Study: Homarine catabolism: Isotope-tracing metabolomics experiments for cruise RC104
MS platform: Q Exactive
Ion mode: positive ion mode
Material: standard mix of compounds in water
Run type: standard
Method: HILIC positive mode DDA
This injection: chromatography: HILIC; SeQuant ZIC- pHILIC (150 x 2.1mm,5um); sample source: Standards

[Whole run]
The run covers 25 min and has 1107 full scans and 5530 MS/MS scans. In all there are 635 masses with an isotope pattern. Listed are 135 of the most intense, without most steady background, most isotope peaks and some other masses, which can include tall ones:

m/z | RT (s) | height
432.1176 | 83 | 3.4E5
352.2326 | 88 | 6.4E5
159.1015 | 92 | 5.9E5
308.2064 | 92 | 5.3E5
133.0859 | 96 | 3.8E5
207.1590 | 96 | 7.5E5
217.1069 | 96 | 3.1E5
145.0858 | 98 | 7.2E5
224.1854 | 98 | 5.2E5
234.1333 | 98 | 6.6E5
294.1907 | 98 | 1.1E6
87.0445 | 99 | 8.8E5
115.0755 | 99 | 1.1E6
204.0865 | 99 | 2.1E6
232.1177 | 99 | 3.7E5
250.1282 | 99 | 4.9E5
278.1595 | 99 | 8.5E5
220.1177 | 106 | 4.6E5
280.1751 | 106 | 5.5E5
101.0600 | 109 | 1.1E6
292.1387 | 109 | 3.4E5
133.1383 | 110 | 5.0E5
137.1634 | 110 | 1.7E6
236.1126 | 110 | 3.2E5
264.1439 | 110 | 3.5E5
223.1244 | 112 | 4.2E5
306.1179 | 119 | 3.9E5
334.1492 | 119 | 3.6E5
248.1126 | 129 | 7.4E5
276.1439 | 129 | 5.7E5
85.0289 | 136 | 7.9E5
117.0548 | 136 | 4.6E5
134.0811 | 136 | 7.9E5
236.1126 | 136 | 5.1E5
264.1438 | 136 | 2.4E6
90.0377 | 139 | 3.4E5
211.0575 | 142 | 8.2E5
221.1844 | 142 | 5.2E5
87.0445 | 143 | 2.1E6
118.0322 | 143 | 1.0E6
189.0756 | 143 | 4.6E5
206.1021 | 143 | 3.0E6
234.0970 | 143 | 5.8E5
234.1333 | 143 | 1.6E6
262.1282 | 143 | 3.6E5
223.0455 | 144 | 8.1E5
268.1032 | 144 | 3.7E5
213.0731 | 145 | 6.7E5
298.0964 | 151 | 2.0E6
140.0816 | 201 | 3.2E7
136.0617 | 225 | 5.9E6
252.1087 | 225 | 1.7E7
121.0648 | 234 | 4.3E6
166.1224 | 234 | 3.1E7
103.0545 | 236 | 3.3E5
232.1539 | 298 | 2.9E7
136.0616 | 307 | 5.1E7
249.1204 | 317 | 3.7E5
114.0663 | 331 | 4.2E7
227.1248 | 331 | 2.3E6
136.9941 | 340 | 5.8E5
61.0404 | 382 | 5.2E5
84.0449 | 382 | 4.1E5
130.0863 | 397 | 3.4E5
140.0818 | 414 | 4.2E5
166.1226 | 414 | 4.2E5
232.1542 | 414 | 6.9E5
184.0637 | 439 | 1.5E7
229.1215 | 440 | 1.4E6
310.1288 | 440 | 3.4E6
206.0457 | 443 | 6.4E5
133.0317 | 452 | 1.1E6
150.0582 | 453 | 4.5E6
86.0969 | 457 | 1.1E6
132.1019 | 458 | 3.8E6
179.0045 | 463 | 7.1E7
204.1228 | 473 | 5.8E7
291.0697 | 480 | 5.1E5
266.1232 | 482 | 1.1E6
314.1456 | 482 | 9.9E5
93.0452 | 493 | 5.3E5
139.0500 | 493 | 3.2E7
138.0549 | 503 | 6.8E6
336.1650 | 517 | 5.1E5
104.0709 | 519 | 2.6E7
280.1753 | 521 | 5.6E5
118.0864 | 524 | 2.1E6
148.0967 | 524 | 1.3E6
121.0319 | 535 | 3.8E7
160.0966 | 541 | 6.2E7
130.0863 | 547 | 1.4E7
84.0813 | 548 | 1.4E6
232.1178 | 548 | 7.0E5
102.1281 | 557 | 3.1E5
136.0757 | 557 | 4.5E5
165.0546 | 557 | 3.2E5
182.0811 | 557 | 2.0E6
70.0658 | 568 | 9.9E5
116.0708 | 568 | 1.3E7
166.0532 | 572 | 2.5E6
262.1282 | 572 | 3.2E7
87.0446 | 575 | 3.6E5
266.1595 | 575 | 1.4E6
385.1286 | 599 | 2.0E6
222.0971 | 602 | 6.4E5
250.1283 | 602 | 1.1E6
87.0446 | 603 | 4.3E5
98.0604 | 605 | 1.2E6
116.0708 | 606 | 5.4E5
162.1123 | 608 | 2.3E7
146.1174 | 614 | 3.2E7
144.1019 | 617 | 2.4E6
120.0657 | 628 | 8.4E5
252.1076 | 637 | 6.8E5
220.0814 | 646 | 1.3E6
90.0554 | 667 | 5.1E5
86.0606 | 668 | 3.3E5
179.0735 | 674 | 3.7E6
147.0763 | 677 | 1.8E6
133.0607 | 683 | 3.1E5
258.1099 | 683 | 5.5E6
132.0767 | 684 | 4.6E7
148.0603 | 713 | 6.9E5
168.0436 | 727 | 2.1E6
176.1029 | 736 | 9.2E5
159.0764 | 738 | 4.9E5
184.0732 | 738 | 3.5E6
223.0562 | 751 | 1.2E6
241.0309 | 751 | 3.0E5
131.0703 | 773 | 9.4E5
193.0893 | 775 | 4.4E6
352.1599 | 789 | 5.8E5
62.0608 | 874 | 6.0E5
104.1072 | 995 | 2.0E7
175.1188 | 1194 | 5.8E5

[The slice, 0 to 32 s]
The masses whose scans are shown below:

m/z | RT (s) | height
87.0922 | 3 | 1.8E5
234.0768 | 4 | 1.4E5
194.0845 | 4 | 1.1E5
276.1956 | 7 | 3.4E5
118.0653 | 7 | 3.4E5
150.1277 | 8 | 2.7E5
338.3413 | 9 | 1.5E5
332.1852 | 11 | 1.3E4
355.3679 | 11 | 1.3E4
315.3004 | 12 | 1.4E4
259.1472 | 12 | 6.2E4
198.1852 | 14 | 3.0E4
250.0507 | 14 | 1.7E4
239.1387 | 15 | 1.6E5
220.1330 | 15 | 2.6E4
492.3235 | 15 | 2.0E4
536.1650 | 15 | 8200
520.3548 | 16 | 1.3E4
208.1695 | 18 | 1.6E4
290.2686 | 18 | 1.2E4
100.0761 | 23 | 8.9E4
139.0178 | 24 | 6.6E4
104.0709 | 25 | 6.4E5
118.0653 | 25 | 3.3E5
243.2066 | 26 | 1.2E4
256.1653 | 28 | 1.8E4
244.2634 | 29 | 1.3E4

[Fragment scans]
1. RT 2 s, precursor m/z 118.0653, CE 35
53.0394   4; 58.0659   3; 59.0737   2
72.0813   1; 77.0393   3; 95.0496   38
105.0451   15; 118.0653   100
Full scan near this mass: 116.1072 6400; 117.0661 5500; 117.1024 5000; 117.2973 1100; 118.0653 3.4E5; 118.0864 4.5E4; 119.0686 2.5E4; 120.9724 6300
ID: Tentative composition C8H8N+.

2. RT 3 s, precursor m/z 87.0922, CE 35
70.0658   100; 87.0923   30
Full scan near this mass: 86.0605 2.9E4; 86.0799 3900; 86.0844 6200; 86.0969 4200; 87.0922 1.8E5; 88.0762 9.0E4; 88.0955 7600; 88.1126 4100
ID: Ion C4H11N2+, likely [M+H]+ of C4H10N2; structure open. Estimated probability 0.85.
Assigned peaks:
- 70.0658: C4H8N+
- 87.0923: C4H11N2+ (precursor)
Chance of each structure for C4H10N2 [M+H]+:
- 2-methylprop-1-ene-1,1-diamine, CC(C)=C(N)N: 0.11
- 1-imino-2-methylpropan-2-amine, CC(C)(N)C=N: 0.04
- but-3-ene-1,1-diamine, C=CCC(N)N: 0.04
- 2-(methylideneamino)propan-2-amine, C=NC(C)(C)N: 0.04
- pyrrolidin-3-amine, NC1CCNC1: 0.03
- something else: 0.74

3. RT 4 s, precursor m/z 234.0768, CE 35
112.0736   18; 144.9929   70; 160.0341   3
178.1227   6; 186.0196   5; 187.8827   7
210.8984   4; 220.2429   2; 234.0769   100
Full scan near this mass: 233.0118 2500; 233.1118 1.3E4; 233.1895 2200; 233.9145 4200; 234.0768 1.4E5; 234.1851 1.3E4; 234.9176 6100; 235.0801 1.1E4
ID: Tentatively C[N+](C)(CCO)CCCS(=O)(=O)[O-] (C7H17NO4S, [M+Na]+). Estimated probability 0.54. Class: Organic sulfonic acids and derivatives.
Assigned peaks:
- 112.0736: C4H11NNaO+
- 144.9929: C3H6NaO3S+
- 234.0769: C7H17NNaO4S+ (precursor)
Chance of each structure for C7H17NO4S [M+Na]+:
- C[N+](C)(CCO)CCCS(=O)(=O)[O-]: 0.54
- something else: 0.46

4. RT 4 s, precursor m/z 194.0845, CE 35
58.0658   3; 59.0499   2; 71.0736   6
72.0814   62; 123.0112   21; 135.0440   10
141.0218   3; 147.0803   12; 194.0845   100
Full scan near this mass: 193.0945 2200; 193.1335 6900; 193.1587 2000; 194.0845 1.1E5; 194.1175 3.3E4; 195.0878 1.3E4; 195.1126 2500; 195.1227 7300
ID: Tentative composition C7H16NO3S+. Estimated probability 0.77.
Assigned peaks:
- 58.0658: C3H8N+
- 72.0814: C4H10N+
- 123.0112: C3H7O3S+
- 194.0845: C7H16NO3S+ (precursor)

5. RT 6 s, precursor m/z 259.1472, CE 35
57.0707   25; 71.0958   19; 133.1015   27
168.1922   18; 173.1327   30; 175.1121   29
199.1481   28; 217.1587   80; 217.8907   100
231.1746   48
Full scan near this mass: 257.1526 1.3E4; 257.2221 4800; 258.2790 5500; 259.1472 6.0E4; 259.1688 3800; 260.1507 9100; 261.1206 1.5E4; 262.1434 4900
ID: Fragments with one fitting formula: 133.1015 C10H13+.

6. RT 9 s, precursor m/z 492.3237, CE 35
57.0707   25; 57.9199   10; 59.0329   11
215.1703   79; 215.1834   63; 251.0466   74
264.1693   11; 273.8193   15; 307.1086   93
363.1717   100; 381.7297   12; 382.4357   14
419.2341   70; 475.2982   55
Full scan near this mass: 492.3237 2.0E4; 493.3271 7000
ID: Ion formula C28H47NO4P+; adduct and structure open. A better scan would help confirm this.

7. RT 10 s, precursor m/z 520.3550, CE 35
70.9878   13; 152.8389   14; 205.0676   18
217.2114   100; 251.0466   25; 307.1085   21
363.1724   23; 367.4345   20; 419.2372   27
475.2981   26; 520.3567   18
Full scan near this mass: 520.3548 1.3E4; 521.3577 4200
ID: Tentative composition C30H51NO4P+. A better scan would help confirm this.

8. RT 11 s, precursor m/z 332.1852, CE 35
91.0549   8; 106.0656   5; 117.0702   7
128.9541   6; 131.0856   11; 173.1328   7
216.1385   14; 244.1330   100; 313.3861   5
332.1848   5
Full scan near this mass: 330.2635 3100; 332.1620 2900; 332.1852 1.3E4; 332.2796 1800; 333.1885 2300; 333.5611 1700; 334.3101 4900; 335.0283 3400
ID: Tentative composition C19H26NO4+. Estimated probability 0.78.
Assigned peaks:
- 91.0549: C7H7+
- 106.0656: C7H8N+
- 117.0702: C9H9+
- 131.0856: C10H11+
- 173.1328: C13H17+
- 216.1385: C14H18NO+
- 244.1330: C15H18NO2+
- 332.1848: C19H26NO4+ (precursor)

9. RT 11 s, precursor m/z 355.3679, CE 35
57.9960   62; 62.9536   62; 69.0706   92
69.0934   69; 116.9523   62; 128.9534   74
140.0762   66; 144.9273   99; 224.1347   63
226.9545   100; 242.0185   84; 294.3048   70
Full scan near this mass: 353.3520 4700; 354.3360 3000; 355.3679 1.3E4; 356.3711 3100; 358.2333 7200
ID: Ion formula C22H47N2O+; adduct and structure open. Another ion of the same compound would help confirm this. Some main peaks are unassigned, so the spectrum may be mixed.

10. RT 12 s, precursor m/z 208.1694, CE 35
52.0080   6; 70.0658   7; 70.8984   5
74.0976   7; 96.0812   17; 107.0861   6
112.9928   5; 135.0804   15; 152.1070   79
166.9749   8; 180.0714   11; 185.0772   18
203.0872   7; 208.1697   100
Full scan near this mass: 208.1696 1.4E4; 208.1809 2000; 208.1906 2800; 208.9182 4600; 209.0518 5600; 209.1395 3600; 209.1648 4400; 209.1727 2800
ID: Ion formula C13H22NO+; adduct and structure open. A better scan would help confirm this. Estimated probability 0.96.
Assigned peaks:
- 70.0658: C4H8N+
- 74.0976: C4H12N+
- 96.0812: C6H10N+
- 107.0861: C8H11+
- 135.0804: C9H11O+
- 152.1070: C9H14NO+
- 208.1697: C13H22NO+ (precursor)

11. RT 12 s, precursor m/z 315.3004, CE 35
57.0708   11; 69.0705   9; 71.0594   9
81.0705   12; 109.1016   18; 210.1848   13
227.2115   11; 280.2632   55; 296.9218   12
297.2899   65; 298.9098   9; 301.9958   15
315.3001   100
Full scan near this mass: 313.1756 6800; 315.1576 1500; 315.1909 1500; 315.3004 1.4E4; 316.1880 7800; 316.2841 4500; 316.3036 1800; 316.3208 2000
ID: Ion formula C18H39N2O2+; adduct and structure open.

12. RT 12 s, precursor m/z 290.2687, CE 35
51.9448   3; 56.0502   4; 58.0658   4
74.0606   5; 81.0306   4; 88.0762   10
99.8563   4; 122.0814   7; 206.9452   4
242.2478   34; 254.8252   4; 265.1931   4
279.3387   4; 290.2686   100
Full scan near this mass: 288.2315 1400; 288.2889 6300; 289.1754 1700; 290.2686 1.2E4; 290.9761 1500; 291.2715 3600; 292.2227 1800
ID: Ion C16H36NO3+, likely [M+H]+ of C16H35NO3; structure open. Estimated probability 0.71. Class: Organonitrogen compounds.
Assigned peaks:
- 56.0502: C3H6N+
- 58.0658: C3H8N+
- 74.0606: C3H8NO+
- 88.0762: C4H10NO+
- 122.0814: C4H12NO3+
- 242.2478: C15H32NO+
- 290.2686: C16H36NO3+ (precursor)
Chance of each structure for C16H35NO3 [M+H]+:
- N,N-bis(2-hydroxyethyl)dodecan-1-amine oxide, CCCCCCCCCCCC[N+]([O-])(CCO)CCO: 0.35
- something else: 0.65

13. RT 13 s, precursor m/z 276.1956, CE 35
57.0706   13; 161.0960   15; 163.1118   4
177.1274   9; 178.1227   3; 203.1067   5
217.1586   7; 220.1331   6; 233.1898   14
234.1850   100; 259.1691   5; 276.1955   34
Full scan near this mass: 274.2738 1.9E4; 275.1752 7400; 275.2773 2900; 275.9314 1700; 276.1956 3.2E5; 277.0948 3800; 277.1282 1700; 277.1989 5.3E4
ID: Ion formula C17H26NO2+; adduct and structure open. Estimated probability 0.93.
Assigned peaks:
- 57.0706: C4H9+
- 161.0960: C11H13O+
- 177.1274: C12H17O+
- 203.1067: C13H15O2+
- 217.1586: C15H21O+
- 220.1331: C13H18NO2+
- 233.1898: C16H25O+
- 234.1850: C15H24NO+
- 259.1691: C17H23O2+
- 276.1955: C17H26NO2+ (precursor)
Chance of each structure for C17H25NO2 [M+H]+:
- CC(C)(C)c1cc(C2CC(=O)N2)cc(C(C)(C)C)c1O (in silico): 0.10
- 3-(3,5-ditert-butyl-2-hydroxyphenyl)prop-2-enamide, CC(C)(C)c1cc(C=CC(N)=O)c(O)c(C(C)(C)C)c1: 0.03
- something else: 0.87

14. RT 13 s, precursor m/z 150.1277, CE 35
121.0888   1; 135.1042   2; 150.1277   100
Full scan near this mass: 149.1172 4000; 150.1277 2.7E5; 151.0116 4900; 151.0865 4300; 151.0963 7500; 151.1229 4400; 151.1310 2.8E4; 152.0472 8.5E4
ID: Ion formula C10H16N+; adduct and structure open. Estimated probability 1.00.
Assigned peaks:
- 121.0888: C8H11N+•
- 135.1042: C9H13N+•
- 150.1277: C10H16N+ (precursor)

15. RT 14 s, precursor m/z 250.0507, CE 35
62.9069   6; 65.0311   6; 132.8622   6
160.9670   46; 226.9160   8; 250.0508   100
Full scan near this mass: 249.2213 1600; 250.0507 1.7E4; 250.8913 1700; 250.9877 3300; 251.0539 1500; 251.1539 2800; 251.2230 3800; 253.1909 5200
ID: Likely inorganic or metal-containing ion. Estimated probability 0.65.

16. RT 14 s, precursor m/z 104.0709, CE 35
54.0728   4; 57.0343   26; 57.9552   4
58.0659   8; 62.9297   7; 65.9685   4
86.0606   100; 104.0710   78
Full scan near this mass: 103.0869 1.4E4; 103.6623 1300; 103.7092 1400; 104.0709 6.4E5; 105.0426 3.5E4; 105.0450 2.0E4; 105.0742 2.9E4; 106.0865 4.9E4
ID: Likely 3-aminoisobutanoic acid, CC(CN)C(=O)O (C4H9NO2, [M+H]+). Estimated probability 0.80.
Assigned peaks:
- 57.0343: C3H5O+
- 58.0659: C3H8N+
- 86.0606: C4H8NO+
- 104.0710: C4H10NO2+ (precursor)
Chance of each structure for C4H9NO2 [M+H]+:
- 3-aminoisobutanoic acid, CC(CN)C(=O)O: 0.80
- something else: 0.20

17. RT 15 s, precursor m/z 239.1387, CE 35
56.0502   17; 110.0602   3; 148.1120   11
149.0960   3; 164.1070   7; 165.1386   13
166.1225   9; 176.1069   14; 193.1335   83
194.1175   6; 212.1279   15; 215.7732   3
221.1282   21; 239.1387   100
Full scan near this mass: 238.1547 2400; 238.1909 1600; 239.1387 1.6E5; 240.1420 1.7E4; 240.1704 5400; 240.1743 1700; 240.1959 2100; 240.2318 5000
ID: Ion formula C12H19N2O3+; adduct and structure open. Estimated probability 0.98. Class: Carboxylic acids and derivatives.
Assigned peaks:
- 56.0502: C3H6N+
- 110.0602: C6H8NO+
- 148.1120: C10H14N+
- 164.1070: C10H14NO+
- 165.1386: C10H17N2+
- 166.1225: C10H16NO+
- 176.1069: C11H14NO+
- 193.1335: C11H17N2O+
- 194.1175: C11H16NO2+
- 212.1279: C11H18NO3+
- 221.1282: C12H17N2O2+
- 239.1387: C12H19N2O3+ (precursor)
Chance of each structure for C12H18N2O3 [M+H]+:
- O=C(O)C1C2CNCC(C2)C2CCCC(=O)N21: 0.04
- 2-amino-6-(2-formyl-5-methylpyrrol-1-yl)hexanoic acid, Cc1ccc(C=O)n1CCCCC(N)C(=O)O (in silico): 0.04
- O=C(O)C1CC2(CN1)CC1(CCCC1)NC2=O: 0.03
- something else: 0.89

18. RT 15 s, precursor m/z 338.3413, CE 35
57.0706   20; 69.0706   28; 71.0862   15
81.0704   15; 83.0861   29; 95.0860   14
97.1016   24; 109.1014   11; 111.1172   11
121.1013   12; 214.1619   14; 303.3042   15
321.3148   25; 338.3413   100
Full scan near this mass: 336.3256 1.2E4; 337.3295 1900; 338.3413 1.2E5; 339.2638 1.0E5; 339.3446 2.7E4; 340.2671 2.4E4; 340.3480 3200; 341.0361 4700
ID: Likely the lipid FA 22:1 amide (C22H43NO, [M+H]+). Estimated probability 0.85.
Assigned peaks:
- 57.0706: C4H9+
- 69.0706: C5H9+
- 71.0862: C5H11+
- 81.0704: C6H9+
- 83.0861: C6H11+
- 95.0860: C7H11+
- 97.1016: C7H13+
- 109.1014: C8H13+
- 111.1172: C8H15+
- 121.1013: C9H13+
- 338.3413: C22H44NO+ (precursor)

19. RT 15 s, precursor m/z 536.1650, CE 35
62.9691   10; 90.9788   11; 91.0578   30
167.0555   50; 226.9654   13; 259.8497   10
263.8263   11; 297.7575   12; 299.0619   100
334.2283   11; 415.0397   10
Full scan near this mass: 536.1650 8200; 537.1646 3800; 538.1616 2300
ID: Likely siloxane background ion. Estimated probability 0.95.

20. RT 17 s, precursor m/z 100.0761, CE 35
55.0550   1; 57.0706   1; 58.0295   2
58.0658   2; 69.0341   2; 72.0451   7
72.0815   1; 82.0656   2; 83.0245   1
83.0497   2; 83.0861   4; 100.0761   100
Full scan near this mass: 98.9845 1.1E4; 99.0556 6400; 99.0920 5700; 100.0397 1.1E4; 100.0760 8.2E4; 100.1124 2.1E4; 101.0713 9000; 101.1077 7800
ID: Ion C5H10NO+, likely [M+H]+ of C5H9NO; structure open. Estimated probability 0.88.
Assigned peaks:
- 55.0550: C4H7+
- 57.0706: C4H9+
- 58.0295: C2H4NO+
- 58.0658: C3H8N+
- 69.0341: C4H5O+
- 72.0451: C3H6NO+
- 72.0815: C4H10N+
- 82.0656: C5H8N+
- 83.0497: C5H7O+
- 100.0761: C5H10NO+ (precursor)
Chance of each structure for C5H9NO [M+H]+:
- Butyl isocyanate, CCCCN=C=O: 0.17
- 4-ethylazetidin-2-one, CCC1CC(=O)N1: 0.07
- something else: 0.76

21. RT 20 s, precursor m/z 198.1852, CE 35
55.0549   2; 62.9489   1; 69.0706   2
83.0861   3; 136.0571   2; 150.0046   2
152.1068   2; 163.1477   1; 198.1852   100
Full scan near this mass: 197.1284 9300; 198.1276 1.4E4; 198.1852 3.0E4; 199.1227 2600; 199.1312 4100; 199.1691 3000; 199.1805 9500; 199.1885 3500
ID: Ion formula C12H24NO+; adduct and structure open. Estimated probability 1.00.
Assigned peaks:
- 55.0549: C4H7+
- 69.0706: C5H9+
- 83.0861: C6H11+
- 163.1477: C12H19+
- 198.1852: C12H24NO+ (precursor)

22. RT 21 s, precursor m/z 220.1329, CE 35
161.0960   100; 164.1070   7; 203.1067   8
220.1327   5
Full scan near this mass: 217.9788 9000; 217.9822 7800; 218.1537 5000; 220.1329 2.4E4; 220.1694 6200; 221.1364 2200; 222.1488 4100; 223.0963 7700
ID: Ion formula C13H18NO2+; adduct and structure open. Estimated probability 0.98.
Assigned peaks:
- 161.0960: C11H13O+
- 164.1070: C10H14NO+
- 203.1067: C13H15O2+
- 220.1327: C13H18NO2+ (precursor)

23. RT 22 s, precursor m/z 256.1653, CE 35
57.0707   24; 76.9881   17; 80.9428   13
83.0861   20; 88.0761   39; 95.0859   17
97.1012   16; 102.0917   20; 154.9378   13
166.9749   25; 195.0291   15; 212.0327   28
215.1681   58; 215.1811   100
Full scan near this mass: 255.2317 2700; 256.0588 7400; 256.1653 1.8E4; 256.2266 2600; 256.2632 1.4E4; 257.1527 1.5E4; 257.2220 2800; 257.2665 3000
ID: Tentative composition C12H22N3O3+. A better scan would help confirm this. The spectrum may be mixed.

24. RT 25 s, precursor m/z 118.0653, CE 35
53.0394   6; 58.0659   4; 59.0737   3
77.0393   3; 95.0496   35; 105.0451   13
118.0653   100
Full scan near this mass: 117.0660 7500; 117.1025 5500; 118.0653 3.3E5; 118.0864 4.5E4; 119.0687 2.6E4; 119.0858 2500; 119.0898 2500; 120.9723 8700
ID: Tentative composition C8H8N+.

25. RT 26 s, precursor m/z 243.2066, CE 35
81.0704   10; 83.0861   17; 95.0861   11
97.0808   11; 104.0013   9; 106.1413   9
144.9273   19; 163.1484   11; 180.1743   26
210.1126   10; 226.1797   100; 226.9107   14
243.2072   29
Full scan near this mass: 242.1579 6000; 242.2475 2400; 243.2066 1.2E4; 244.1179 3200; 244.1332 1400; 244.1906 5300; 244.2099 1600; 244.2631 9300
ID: Tentative composition C13H27N2O2+. A better scan would help confirm this.

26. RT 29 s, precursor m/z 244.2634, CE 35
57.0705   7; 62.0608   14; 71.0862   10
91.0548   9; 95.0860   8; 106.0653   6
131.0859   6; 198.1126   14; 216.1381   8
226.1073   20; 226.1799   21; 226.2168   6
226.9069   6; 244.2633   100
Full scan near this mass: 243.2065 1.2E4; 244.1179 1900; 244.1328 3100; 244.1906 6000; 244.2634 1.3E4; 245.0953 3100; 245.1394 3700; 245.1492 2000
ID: Ion C15H34NO+, likely [M+H]+ of C15H33NO; structure open.

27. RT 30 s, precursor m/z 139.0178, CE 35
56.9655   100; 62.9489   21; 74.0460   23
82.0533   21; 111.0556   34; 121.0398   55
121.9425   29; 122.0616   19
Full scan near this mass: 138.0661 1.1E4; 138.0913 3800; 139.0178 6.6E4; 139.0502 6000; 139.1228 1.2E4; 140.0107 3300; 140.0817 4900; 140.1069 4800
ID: Reads as calcium adduct ion (CaC4H7N2O+). A better scan would help confirm this. Estimated probability 0.90.

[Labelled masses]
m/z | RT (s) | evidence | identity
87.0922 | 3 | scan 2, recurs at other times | probably C4H10N2 [M+H]+ (perhaps background, or a peak's tail)
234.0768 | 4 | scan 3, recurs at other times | tentatively C[N+](C)(CCO)CCCS(=O)(=O)[O-], C7H17NO4S [M+Na]+, usually a lab contaminant (perhaps background, or a peak's tail)
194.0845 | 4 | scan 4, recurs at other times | tentatively C7H16NO3S+ (perhaps background, or a peak's tail)
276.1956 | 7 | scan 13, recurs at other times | C17H26NO2+ (perhaps background, or a peak's tail)
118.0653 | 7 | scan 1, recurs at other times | tentatively C8H8N+ (perhaps background, or a peak's tail)
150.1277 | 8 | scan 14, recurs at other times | C10H16N+ (perhaps background, or a peak's tail)
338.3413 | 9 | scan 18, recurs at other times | likely FA 22:1 amide, C22H43NO [M+H]+, usually a lab contaminant (perhaps background, or a peak's tail)
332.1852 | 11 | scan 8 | tentatively C19H26NO4+
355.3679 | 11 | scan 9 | probably C22H47N2O+ (the spectrum may be mixed)
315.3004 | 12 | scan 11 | probably C18H39N2O2+
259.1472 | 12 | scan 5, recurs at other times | unassigned (perhaps background, or a peak's tail)
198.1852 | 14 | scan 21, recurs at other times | C12H24NO+ (perhaps background, or a peak's tail)
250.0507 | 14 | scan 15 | probably an inorganic or metal-containing ion
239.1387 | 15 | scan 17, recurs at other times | C12H19N2O3+ (perhaps background, or a peak's tail)
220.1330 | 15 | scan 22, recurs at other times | C13H18NO2+ (perhaps background, or a peak's tail)
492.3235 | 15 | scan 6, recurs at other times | probably C28H47NO4P+ (perhaps background, or a peak's tail)
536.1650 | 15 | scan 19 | probably a siloxane background ion
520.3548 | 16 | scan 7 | tentatively C30H51NO4P+
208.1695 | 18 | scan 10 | probably C13H22NO+
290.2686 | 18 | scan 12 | probably C16H35NO3 [M+H]+
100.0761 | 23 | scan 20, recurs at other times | probably C5H9NO [M+H]+ (perhaps background, or a peak's tail)
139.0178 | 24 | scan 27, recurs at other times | probably a calcium adduct ion (perhaps background, or a peak's tail)
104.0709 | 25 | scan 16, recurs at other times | likely 3-aminoisobutanoic acid, C4H9NO2 [M+H]+ (perhaps background, or a peak's tail)
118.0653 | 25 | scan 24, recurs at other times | tentatively C8H8N+ (perhaps background, or a peak's tail)
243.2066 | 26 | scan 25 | tentatively C13H27N2O2+
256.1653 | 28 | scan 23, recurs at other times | tentatively C12H22N3O3+ (the spectrum may be mixed) (perhaps background, or a peak's tail)
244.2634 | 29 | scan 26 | probably C15H33NO [M+H]+